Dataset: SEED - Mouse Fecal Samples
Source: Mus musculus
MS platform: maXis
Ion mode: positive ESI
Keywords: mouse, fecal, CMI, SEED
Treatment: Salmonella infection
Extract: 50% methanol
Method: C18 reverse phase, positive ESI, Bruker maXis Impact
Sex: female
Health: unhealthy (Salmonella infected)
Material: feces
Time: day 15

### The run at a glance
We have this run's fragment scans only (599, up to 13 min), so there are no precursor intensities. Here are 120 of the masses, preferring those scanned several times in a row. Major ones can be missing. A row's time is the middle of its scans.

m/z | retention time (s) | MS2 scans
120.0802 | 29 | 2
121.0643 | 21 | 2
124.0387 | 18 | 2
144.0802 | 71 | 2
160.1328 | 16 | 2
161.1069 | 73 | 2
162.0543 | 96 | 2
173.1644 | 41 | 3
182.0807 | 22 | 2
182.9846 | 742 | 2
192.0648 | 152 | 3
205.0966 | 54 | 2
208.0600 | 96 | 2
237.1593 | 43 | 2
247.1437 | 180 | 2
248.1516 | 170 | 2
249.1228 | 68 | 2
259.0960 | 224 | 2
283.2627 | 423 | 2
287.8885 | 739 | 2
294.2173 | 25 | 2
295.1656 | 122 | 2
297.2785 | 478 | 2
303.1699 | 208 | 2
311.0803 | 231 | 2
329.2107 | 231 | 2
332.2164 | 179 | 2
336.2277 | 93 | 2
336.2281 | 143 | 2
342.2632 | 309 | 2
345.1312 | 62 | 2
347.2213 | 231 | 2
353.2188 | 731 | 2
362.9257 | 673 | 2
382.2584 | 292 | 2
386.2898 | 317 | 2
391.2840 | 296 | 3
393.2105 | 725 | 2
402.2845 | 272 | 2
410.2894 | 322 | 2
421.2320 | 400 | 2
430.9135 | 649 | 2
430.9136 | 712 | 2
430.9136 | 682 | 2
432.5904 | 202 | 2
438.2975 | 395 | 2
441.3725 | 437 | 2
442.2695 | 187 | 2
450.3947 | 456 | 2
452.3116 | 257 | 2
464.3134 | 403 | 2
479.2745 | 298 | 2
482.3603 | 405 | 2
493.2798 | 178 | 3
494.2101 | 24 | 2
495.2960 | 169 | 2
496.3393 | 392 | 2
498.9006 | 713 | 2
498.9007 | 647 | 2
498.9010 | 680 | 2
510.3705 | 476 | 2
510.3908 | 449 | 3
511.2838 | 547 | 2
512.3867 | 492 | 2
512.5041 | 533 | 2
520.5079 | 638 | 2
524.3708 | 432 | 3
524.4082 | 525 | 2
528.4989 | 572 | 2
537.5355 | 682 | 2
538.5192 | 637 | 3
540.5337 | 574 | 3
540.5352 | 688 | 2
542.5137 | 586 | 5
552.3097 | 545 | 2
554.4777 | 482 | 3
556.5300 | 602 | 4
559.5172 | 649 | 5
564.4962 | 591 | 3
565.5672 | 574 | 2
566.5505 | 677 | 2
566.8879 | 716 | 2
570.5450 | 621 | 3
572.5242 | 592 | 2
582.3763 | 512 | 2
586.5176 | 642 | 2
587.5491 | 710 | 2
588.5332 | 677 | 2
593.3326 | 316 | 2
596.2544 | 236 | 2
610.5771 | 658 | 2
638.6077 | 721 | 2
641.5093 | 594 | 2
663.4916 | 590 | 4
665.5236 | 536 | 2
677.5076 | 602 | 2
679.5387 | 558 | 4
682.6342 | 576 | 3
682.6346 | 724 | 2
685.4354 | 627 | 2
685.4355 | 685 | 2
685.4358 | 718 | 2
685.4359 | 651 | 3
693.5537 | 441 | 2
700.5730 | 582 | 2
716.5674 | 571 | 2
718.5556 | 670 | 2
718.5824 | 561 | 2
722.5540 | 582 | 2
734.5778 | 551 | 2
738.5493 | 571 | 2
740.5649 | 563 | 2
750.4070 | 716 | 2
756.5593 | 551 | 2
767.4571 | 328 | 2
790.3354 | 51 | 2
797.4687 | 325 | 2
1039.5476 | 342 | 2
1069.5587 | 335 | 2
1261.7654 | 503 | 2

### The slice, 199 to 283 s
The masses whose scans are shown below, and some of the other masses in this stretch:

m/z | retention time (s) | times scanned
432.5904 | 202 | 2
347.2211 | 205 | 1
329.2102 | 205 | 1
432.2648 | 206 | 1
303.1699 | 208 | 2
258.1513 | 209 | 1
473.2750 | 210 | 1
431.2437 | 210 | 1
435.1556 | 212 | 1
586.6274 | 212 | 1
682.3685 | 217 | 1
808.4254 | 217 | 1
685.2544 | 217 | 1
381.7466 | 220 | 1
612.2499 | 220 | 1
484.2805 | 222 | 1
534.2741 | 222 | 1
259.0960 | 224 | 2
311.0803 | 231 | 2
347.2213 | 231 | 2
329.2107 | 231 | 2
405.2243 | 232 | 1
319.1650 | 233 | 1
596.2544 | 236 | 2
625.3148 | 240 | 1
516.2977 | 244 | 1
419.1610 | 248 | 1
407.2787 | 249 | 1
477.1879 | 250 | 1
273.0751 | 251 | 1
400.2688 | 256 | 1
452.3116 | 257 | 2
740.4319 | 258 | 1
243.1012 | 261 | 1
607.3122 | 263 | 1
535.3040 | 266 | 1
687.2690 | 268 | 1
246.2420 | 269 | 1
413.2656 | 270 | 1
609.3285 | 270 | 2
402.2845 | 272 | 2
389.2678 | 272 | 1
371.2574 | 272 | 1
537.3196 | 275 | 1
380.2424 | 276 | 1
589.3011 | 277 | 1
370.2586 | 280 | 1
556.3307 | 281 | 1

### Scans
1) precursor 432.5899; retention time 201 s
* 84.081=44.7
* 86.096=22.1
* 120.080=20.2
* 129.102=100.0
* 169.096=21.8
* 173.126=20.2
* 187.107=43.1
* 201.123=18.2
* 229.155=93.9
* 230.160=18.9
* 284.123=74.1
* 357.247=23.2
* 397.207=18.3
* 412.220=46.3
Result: Small ions: 129.102 C6H13N2O+, 120.080 C8H10N+, 86.096 C5H12N+. Often a marker: 120.080 (phenylalanine immonium), 86.096 (leucine or isoleucine immonium); isomers are possible. Formula: undetermined. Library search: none.

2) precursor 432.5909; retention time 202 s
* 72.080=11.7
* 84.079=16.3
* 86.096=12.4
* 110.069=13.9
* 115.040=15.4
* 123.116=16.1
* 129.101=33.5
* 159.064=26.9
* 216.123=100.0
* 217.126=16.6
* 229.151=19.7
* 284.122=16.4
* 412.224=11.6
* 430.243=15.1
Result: Small ions: 123.116 C9H15+, 86.096 C5H12N+. Formula: undetermined. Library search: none.

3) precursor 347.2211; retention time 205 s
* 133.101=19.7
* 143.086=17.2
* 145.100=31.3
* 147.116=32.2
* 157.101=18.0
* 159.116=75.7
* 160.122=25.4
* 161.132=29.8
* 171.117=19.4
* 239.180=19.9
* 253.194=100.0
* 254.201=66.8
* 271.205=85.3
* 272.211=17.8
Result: The ion is C21H31O4+. Estimated probability 0.99. Likely class: Steroids and steroid derivatives.
Peak assignments: 133.101 = C10H13+; 143.086 = C11H11+; 145.100 = C11H13+; 147.116 = C11H15+; 157.101 = C12H13+; 159.116 = C12H15+; 161.132 = C12H17+; 171.117 = C13H15+; 253.194 = C19H25+; 254.201 = C19H26+•; 271.205 = C19H27O+; 272.211 = C19H28O+•

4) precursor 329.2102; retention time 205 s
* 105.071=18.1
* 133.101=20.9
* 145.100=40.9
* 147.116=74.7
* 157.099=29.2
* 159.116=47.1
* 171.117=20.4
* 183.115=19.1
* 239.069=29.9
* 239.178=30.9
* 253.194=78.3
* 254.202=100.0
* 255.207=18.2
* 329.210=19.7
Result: The ion is C21H29O3+. Estimated probability 1.00. Likely class: Steroids and steroid derivatives.
Peak assignments: 133.101 = C10H13+; 145.100 = C11H13+; 147.116 = C11H15+; 159.116 = C12H15+; 171.117 = C13H15+; 239.178 = C18H23+; 253.194 = C19H25+; 254.202 = C19H26+•; 329.210 = precursor

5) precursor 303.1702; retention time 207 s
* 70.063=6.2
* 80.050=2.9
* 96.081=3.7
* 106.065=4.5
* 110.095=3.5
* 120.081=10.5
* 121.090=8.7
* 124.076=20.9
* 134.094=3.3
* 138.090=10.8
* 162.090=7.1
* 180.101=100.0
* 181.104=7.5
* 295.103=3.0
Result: Best ion formula, uncertain: C17H23N2O3+. Estimated probability 0.53.
Peak assignments: 106.065 = C7H8N+; 120.081 = C8H10N+; 124.076 = C7H10NO+; 138.090 = C8H12NO+; 162.090 = C10H12NO+; 180.101 = C10H14NO2+

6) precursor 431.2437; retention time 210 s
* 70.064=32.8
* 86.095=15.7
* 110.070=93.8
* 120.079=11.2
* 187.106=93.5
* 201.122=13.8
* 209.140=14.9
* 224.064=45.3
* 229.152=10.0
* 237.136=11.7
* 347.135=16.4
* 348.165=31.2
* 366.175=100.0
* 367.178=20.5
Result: Small ions: 110.070 C5H8N3+, 86.095 C5H12N+, 70.064 C4H8N+. Often a marker: 110.070 (histidine immonium), 86.095 (leucine or isoleucine immonium), 70.064 (proline immonium); isomers are possible. Formula: undetermined. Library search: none.

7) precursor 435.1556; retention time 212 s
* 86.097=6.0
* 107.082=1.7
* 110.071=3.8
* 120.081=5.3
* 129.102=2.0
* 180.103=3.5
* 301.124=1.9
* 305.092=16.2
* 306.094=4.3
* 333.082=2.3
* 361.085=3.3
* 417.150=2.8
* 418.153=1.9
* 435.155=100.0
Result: Small ions: 129.102 C6H13N2O+, 120.081 C8H10N+, 110.071 C5H8N3+. Often a marker: 120.081 (phenylalanine immonium), 110.071 (histidine immonium); isomers are possible. Formula: undetermined. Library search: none.

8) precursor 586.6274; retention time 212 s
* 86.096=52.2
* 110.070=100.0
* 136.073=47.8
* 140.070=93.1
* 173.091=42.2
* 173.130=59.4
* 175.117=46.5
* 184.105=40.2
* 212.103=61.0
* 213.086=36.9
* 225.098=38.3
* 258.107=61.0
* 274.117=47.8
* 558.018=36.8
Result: Small ions: 173.091 C7H13N2O3+, 140.070 C7H10NO2+, 110.070 C5H8N3+, 86.096 C5H12N+. Often a marker: 110.070 (histidine immonium), 86.096 (leucine or isoleucine immonium); isomers are possible. Formula: undetermined. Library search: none.

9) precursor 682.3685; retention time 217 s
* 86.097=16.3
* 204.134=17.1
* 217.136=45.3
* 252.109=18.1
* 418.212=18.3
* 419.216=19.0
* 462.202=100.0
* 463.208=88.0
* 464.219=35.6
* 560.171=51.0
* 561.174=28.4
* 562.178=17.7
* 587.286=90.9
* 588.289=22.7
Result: Formula: undetermined. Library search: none.

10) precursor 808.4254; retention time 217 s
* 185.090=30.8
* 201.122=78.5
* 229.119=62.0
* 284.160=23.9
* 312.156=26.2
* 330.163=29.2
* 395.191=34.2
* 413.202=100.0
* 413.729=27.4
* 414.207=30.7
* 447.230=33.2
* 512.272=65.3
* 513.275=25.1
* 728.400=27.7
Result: Formula: undetermined. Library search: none.

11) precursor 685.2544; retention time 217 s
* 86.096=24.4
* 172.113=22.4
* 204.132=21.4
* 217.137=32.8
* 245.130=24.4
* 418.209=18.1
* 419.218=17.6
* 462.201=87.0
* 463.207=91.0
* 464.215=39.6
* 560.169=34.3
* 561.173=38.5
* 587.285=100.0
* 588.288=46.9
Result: C33H41N4O10S+; most likely C33H40N4O10S as [M+H]+. No structure assigned. Estimated probability 0.83. Likely class: Tetrapyrroles and derivatives.
Peak assignments: 86.096 = C5H12N+; 217.137 = C10H21N2OS+; 462.201 = C26H28N3O5+; 561.173 = C31H29O10+; 587.285 = C33H39N4O6+

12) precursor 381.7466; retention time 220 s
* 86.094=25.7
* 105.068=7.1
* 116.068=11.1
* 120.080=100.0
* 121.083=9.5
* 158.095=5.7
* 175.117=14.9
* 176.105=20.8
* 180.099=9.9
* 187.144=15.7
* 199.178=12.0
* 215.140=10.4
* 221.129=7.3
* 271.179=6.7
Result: Small ions: 158.095 C11H12N+, 120.080 C8H10N+. Often a marker: 120.080 (phenylalanine immonium); isomers are possible. Formula: undetermined. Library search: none.

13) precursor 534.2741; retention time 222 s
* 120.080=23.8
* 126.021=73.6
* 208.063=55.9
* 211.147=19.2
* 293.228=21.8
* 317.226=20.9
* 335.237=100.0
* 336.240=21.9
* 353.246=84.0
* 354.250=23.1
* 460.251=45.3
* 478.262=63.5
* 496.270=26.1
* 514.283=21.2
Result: Small ions: 120.080 C8H10N+. Often a marker: 120.080 (phenylalanine immonium); isomers are possible. Formula: undetermined. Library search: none.

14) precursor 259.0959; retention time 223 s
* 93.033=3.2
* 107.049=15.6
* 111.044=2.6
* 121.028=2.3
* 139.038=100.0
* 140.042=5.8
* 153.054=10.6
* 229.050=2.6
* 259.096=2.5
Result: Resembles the [M+H]+ spectrum of Afzelechin (Oc1ccc(C2Oc3cc(O)cc(O)c3CC2O)cc1, m/z 275.0914); the precursor differs by -O. Likely C15H14O4, observed as [M+H]+. The formula is firmer than the structure.
Peak assignments: 93.033 = C6H5O+; 107.049 = C7H7O+; 111.044 = C6H7O2+; 139.038 = C7H7O3+; 153.054 = C8H9O3+; 259.096 = precursor

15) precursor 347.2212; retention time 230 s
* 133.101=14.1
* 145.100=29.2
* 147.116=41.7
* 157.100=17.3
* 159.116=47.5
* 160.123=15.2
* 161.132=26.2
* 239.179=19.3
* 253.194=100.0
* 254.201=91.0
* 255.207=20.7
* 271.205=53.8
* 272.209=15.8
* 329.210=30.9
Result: The ion is C21H31O4+. Estimated probability 0.99. Likely class: Steroids and steroid derivatives.
Peak assignments: 133.101 = C10H13+; 145.100 = C11H13+; 147.116 = C11H15+; 157.100 = C12H13+; 159.116 = C12H15+; 161.132 = C12H17+; 239.179 = C18H23+; 253.194 = C19H25+; 254.201 = C19H26+•; 271.205 = C19H27O+; 329.210 = C21H29O3+

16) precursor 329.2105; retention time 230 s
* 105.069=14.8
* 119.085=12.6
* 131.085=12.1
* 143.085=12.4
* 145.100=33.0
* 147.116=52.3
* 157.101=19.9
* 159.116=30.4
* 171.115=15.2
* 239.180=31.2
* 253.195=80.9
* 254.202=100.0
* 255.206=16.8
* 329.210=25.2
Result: The ion is C21H29O3+. Estimated probability 1.00. Likely class: Steroids and steroid derivatives.
Peak assignments: 105.069 = C8H9+; 119.085 = C9H11+; 131.085 = C10H11+; 143.085 = C11H11+; 145.100 = C11H13+; 147.116 = C11H15+; 157.101 = C12H13+; 159.116 = C12H15+; 253.195 = C19H25+; 254.202 = C19H26+•; 329.210 = precursor

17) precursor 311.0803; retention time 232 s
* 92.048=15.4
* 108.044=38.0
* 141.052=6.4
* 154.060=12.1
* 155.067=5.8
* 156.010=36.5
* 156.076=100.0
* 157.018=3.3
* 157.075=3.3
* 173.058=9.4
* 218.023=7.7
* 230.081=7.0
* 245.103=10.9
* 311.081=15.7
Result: [M+H]+ of C12H14N4O4S, probably Sulfadimethoxine, COc1cc(NS(=O)(=O)c2ccc(N)cc2)nc(OC)n1. Estimated probability 0.78. Likely class: Benzene and substituted derivatives.
Peak assignments: 92.048 = C6H6N+ from *c1ccc(N)cc1; 108.044 = C6H6NO+; 154.060 = C6H8N3O2+ from *Nc1cc(OC)nc(OC)n1; 156.010 = C6H6NO2S+ from *S(=O)(=O)c1ccc(N)cc1; 156.076 = C6H10N3O2+ from *Nc1cc(OC)nc(OC)n1; 218.023 = C6H8N3O4S+ from *S(=O)(=O)Nc1cc(OC)nc(OC)n1; 245.103 = C12H13N4O2+; 311.081 = precursor
Structure candidates for C12H14N4O4S [M+H]+, most likely first: 0.78 Sulfadimethoxine, COc1cc(NS(=O)(=O)c2ccc(N)cc2)nc(OC)n1; 0.09 sulphamoprine, COc1cc(OC)nc(NS(=O)(=O)c2ccc(N)cc2)n1; 0.05 Sulfadoxine, COc1ncnc(NS(=O)(=O)c2ccc(N)cc2)c1OC; 0.08 other

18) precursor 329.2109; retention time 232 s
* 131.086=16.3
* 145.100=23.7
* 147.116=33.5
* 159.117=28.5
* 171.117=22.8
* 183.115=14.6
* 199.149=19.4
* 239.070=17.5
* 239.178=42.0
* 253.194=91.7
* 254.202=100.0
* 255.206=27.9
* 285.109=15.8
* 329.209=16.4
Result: Best ion formula, uncertain: C21H29O3+. Estimated probability 0.90. Likely class: Steroids and steroid derivatives.
Peak assignments: 131.086 = C10H11+; 145.100 = C11H13+; 147.116 = C11H15+; 159.117 = C12H15+; 171.117 = C13H15+; 183.115 = C14H15+; 239.178 = C18H23+; 253.194 = C19H25+; 254.202 = C19H26+•; 329.209 = precursor

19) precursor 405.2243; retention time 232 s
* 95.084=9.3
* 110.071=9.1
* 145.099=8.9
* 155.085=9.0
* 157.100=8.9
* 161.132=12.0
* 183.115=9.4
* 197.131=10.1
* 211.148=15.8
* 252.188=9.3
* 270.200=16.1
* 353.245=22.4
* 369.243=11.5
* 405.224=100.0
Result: Small ions: 161.132 C12H17+, 157.100 C12H13+, 155.085 C12H11+, 110.071 C5H8N3+. Often a marker: 110.071 (histidine immonium); isomers are possible. Formula: undetermined. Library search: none.

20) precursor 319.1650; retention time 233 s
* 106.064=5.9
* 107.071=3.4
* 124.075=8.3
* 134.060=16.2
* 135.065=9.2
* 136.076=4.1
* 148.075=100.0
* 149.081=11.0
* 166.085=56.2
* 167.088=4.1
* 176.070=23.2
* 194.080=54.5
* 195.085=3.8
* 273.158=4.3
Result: C17H23N2O4+; most likely C17H22N2O4 as [M+H]+. No structure assigned. Estimated probability 0.88.
Peak assignments: 106.064 = C7H8N+; 124.075 = C7H10NO+; 134.060 = C8H8NO+; 135.065 = C5H11O4+; 148.075 = C9H10NO+; 166.085 = C9H12NO2+; 176.070 = C10H10NO2+; 194.080 = C10H12NO3+; 273.158 = C16H21N2O2+

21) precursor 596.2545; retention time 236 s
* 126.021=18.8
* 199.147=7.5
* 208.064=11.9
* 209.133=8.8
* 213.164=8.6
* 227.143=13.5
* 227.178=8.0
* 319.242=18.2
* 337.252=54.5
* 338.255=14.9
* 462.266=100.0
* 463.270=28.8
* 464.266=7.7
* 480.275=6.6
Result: [M+H]+ of C26H45NO10S2; a weak lead is 3-Sulfocholyltaurine, CC(CCC(=O)NCCS(=O)(=O)O)C1CCC2C3C(O)CC4CC(OS(=O)(=O)O)CCC4(C)C3CC(O)C12C or something close to it. Estimated probability 0.53. Likely class: Steroids and steroid derivatives.
Peak assignments: 126.021 = C2H8NO3S+; 199.147 = C15H19+; 227.143 = C16H19O+; 227.178 = C17H23+; 319.242 = C24H31+; 337.252 = C24H33O+; 462.266 = C22H40NO9+; 464.266 = C22H42NO7S+
Structure candidates for C26H45NO10S2 [M+H]+, most likely first: 0.40 3-Sulfocholyltaurine, CC(CCC(=O)NCCS(=O)(=O)O)C1CCC2C3C(O)CC4CC(OS(=O)(=O)O)CCC4(C)C3CC(O)C12C; 0.13 CC(CCC(=O)NCCS(=O)(=O)O)C1CCC2C3C(OS(=O)(=O)O)CC4CC(O)CCC4(C)C3CC(O)C12C; 0.06 CC(CCC(=O)NCCS(=O)(=O)O)C1CCC2C3C(OS(=O)(=O)O)C(O)C4CC(O)CCC4(C)C3CCC12C; 0.41 other

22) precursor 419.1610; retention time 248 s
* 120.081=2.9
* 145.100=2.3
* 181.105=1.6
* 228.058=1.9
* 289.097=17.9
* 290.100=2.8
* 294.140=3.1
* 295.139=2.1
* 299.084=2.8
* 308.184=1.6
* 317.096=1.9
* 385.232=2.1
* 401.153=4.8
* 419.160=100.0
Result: C19H28N2NaO5S+; most likely C19H28N2O5S as [M+Na]+. No structure assigned. A better scan would help confirm this. Estimated probability 0.88.
Peak assignments: 120.081 = C8H10N+; 145.100 = C11H13+; 181.105 = C7H17O5+; 228.058 = C12H13NaOS+•; 289.097 = C13H18N2NaO2S+; 295.139 = C16H20N2NaO2+; 299.084 = C16H15N2O2S+; 308.184 = C17H26NO4+; 419.160 = precursor
Structure candidates for C19H28N2O5S [M+Na]+, most likely first: 0.17 CC(C)(CO)C(O)C(=O)NCCC(=O)NCCSC(=O)Cc1ccccc1 (in silico); 0.83 other

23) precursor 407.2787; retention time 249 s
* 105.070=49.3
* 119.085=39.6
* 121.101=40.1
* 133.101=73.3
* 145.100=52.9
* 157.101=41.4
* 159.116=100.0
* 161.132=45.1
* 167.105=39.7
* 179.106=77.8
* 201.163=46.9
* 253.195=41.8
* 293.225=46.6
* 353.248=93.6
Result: C24H39O5+; most likely C24H38O5 as [M+H]+. No structure assigned. Estimated probability 0.96. Likely class: Steroids and steroid derivatives.
Peak assignments: 105.070 = C8H9+; 119.085 = C9H11+; 121.101 = C9H13+; 133.101 = C10H13+; 145.100 = C11H13+; 157.101 = C12H13+; 159.116 = C12H15+; 161.132 = C12H17+; 167.105 = C10H15O2+; 179.106 = C11H15O2+; 201.163 = C15H21+; 293.225 = C22H29+

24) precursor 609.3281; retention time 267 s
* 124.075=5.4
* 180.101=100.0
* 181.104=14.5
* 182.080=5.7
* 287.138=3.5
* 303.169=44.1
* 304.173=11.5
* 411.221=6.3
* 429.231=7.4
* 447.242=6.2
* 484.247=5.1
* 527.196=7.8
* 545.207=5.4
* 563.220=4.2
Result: C33H45N4O7+; most likely C33H44N4O7 as [M+H]+. No structure assigned. Estimated probability 0.85. Likely class: Tetrapyrroles and derivatives.
Peak assignments: 124.075 = C7H10NO+; 180.101 = C10H14NO2+; 182.080 = C9H12NO3+; 303.169 = C17H23N2O3+; 411.221 = C19H31N4O6+; 447.242 = C31H31N2O+; 484.247 = C31H34NO4+

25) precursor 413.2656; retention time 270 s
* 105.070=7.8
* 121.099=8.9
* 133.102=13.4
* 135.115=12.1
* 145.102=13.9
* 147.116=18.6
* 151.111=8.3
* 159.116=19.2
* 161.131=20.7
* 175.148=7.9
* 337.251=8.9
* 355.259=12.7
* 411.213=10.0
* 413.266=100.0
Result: C24H38NaO4+; most likely C24H38O4 as [M+Na]+. No structure assigned. Estimated probability 0.84. Likely class: Steroids and steroid derivatives.
Peak assignments: 105.070 = C8H9+; 147.116 = C11H15+; 151.111 = C10H15O+; 159.116 = C12H15+; 161.131 = C12H17+; 175.148 = C13H19+; 337.251 = C24H33O+; 355.259 = C22H36NaO2+; 413.266 = precursor
Structure candidates for C24H38O4 [M+Na]+, most likely first: 0.18 Apocholic acid, CC(CCC(=O)O)C1CCC2=C3CCC4CC(O)CCC4(C)C3CC(O)C21C; 0.07 3beta,6beta-Dihydroxychol-4-en-24-oic Acid, CC(CCC(=O)O)C1CCC2C3CC(O)C4=CC(O)CCC4(C)C3CCC12C; 0.06 CC(CCC(=O)O)C1CCC2C3CC(=O)C4CC(O)CCC4(C)C3CCC12C; 0.69 other

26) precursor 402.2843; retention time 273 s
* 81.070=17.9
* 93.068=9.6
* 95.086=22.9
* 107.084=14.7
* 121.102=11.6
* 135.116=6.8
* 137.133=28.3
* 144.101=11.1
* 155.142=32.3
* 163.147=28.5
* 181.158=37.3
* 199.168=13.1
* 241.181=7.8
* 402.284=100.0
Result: C21H40NO6+; most likely C21H39NO6 as [M+H]+. No structure assigned. Estimated probability 0.89.
Peak assignments: 81.070 = C6H9+; 93.068 = C7H9+; 95.086 = C7H11+; 107.084 = C8H11+; 135.116 = C10H15+; 137.133 = C10H17+; 144.101 = C7H14NO2+; 155.142 = C10H19O+; 163.147 = C12H19+; 181.158 = C12H21O+; 199.168 = C12H23O2+; 402.284 = precursor

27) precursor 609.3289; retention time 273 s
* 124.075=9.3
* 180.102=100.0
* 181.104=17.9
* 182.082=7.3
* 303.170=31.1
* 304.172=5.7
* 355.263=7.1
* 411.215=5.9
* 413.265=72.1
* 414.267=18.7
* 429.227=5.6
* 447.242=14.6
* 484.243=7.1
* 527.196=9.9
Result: C33H45N4O7+; most likely C33H44N4O7 as [M+H]+. No structure assigned. Estimated probability 0.79. Likely class: Tetrapyrroles and derivatives. A better scan would help confirm this.
Peak assignments: 124.075 = C7H10NO+; 180.102 = C10H14NO2+; 303.170 = C17H23N2O3+; 355.263 = C24H35O2+; 411.215 = C25H31O5+; 447.242 = C31H31N2O+; 484.243 = C26H34N3O6+
Structure candidates for C33H44N4O7 [M+H]+, most likely first: 0.22 CCC1=C(C)C(Cc2[nH]c(Cc3[nH]c(CC4NC(=O)C(C)=C4CCO)c(C)c3CCC(=O)O)c(CCC(=O)O)c2C)NC1=O; 0.03 CC=C1C(=O)NC(Cc2[nH]c(Cc3[nH]c(=CC4NC(=O)C(C)C4CC)c(=CO)c3CCC(=O)O)c(CCC(=O)O)c2C)C1C; 0.03 CCC1C(=O)NC(Cc2[nH]c(Cc3[nH]c(C=C4NC(=O)C(C)C4CC)c(C)c3CCC(=O)O)c(CCC(=O)O)c2C)C1=CO; 0.72 other

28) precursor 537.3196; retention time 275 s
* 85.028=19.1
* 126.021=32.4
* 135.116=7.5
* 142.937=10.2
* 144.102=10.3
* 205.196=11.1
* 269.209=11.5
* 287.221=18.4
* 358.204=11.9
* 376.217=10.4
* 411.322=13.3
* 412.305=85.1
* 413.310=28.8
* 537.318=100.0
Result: C25H49N2O8S+; most likely C25H48N2O8S as [M+H]+. No structure assigned. Estimated probability 0.92. Likely class: Fatty Acyls.
Peak assignments: 85.028 = C4H5O2+; 126.021 = C2H8NO3S+; 135.116 = C10H15+; 144.102 = C7H14NO2+; 269.209 = C16H29O3+; 287.221 = C16H31O4+; 358.204 = C18H32NO4S+; 412.305 = C23H42NO5+; 537.318 = precursor
Structure candidates for C25H48N2O8S [M+H]+, most likely first: 0.22 C[N+](C)(C)CC(CC(=O)[O-])OC(=O)CCCCCCCCCCCCCCC(=O)NCCS(=O)(=O)O (in silico); 0.78 other

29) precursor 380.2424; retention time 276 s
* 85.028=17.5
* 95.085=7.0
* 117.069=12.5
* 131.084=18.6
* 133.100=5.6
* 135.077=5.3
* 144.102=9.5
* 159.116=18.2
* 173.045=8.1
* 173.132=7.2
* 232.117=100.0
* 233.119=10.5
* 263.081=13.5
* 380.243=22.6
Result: Tentatively the lipid CAR 14:4;O (C21H33NO5, [M+H]+). Estimated probability 0.56.
Peak assignments: 85.028 = C4H5O2+; 95.085 = C7H11+; 117.069 = C9H9+; 131.084 = C10H11+; 133.100 = C10H13+; 144.102 = C7H14NO2+; 159.116 = C12H15+; 173.132 = C13H17+; 232.117 = C10H18NO5+; 380.243 = precursor

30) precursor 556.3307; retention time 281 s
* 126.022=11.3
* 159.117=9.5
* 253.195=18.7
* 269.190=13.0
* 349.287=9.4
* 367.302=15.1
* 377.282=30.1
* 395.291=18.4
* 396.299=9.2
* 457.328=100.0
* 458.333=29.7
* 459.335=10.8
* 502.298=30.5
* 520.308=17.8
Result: The ion is C29H50NO7S+. Estimated probability 0.94. Likely class: Steroids and steroid derivatives.
Peak assignments: 126.022 = C2H8NO3S+; 253.195 = C19H25+; 349.287 = C26H37+; 367.302 = C23H43OS+; 377.282 = C27H37O+; 395.291 = C27H39O2+; 457.328 = C29H45O4+; 502.298 = C29H44NO4S+; 520.308 = C29H46NO5S+

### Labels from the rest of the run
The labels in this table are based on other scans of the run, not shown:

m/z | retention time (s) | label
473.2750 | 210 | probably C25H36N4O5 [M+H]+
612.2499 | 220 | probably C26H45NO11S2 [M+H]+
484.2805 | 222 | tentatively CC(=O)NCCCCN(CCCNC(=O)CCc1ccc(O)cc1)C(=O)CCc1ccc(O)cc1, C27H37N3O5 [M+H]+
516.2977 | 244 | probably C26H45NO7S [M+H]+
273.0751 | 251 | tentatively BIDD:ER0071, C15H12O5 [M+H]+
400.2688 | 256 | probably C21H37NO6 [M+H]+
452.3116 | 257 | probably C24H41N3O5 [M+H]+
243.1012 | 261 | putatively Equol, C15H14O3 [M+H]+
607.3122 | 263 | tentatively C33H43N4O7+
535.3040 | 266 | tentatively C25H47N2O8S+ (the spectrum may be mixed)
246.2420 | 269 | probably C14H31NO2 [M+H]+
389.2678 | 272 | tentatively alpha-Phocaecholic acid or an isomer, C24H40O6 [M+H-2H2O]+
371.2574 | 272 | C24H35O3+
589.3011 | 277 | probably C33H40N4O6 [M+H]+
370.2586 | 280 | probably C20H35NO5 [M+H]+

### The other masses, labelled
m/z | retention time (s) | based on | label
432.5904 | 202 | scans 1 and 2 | unassigned
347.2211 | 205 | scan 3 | C21H31O4+
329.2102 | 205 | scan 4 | C21H29O3+
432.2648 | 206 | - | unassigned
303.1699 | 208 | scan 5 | tentatively C17H23N2O3+
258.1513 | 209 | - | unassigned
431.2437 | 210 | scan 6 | unassigned
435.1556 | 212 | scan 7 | unassigned
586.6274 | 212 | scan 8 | unassigned
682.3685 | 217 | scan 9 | unassigned
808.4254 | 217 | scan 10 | unassigned
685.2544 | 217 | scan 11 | probably C33H40N4O10S [M+H]+
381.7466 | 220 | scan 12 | unassigned
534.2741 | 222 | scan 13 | unassigned
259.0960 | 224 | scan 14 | probably C15H14O4 [M+H]+
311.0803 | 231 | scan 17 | likely Sulfadimethoxine, C12H14N4O4S [M+H]+, often an added standard
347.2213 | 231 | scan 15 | C21H31O4+
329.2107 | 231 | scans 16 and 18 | C21H29O3+
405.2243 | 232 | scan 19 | unassigned
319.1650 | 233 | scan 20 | probably C17H22N2O4 [M+H]+
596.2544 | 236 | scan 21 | tentatively 3-Sulfocholyltaurine or an isomer, C26H45NO10S2 [M+H]+
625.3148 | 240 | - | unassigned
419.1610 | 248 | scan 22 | probably C19H28N2O5S [M+Na]+
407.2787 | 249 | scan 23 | probably C24H38O5 [M+H]+
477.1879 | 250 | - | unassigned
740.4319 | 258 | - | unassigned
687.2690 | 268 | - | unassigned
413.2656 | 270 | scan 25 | probably C24H38O4 [M+Na]+
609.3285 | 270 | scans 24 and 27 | probably C33H44N4O7 [M+H]+
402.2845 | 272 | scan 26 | probably C21H39NO6 [M+H]+
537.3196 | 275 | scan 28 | probably C25H48N2O8S [M+H]+
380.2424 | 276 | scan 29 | tentatively CAR 14:4;O, C21H33NO5 [M+H]+
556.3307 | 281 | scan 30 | C29H50NO7S+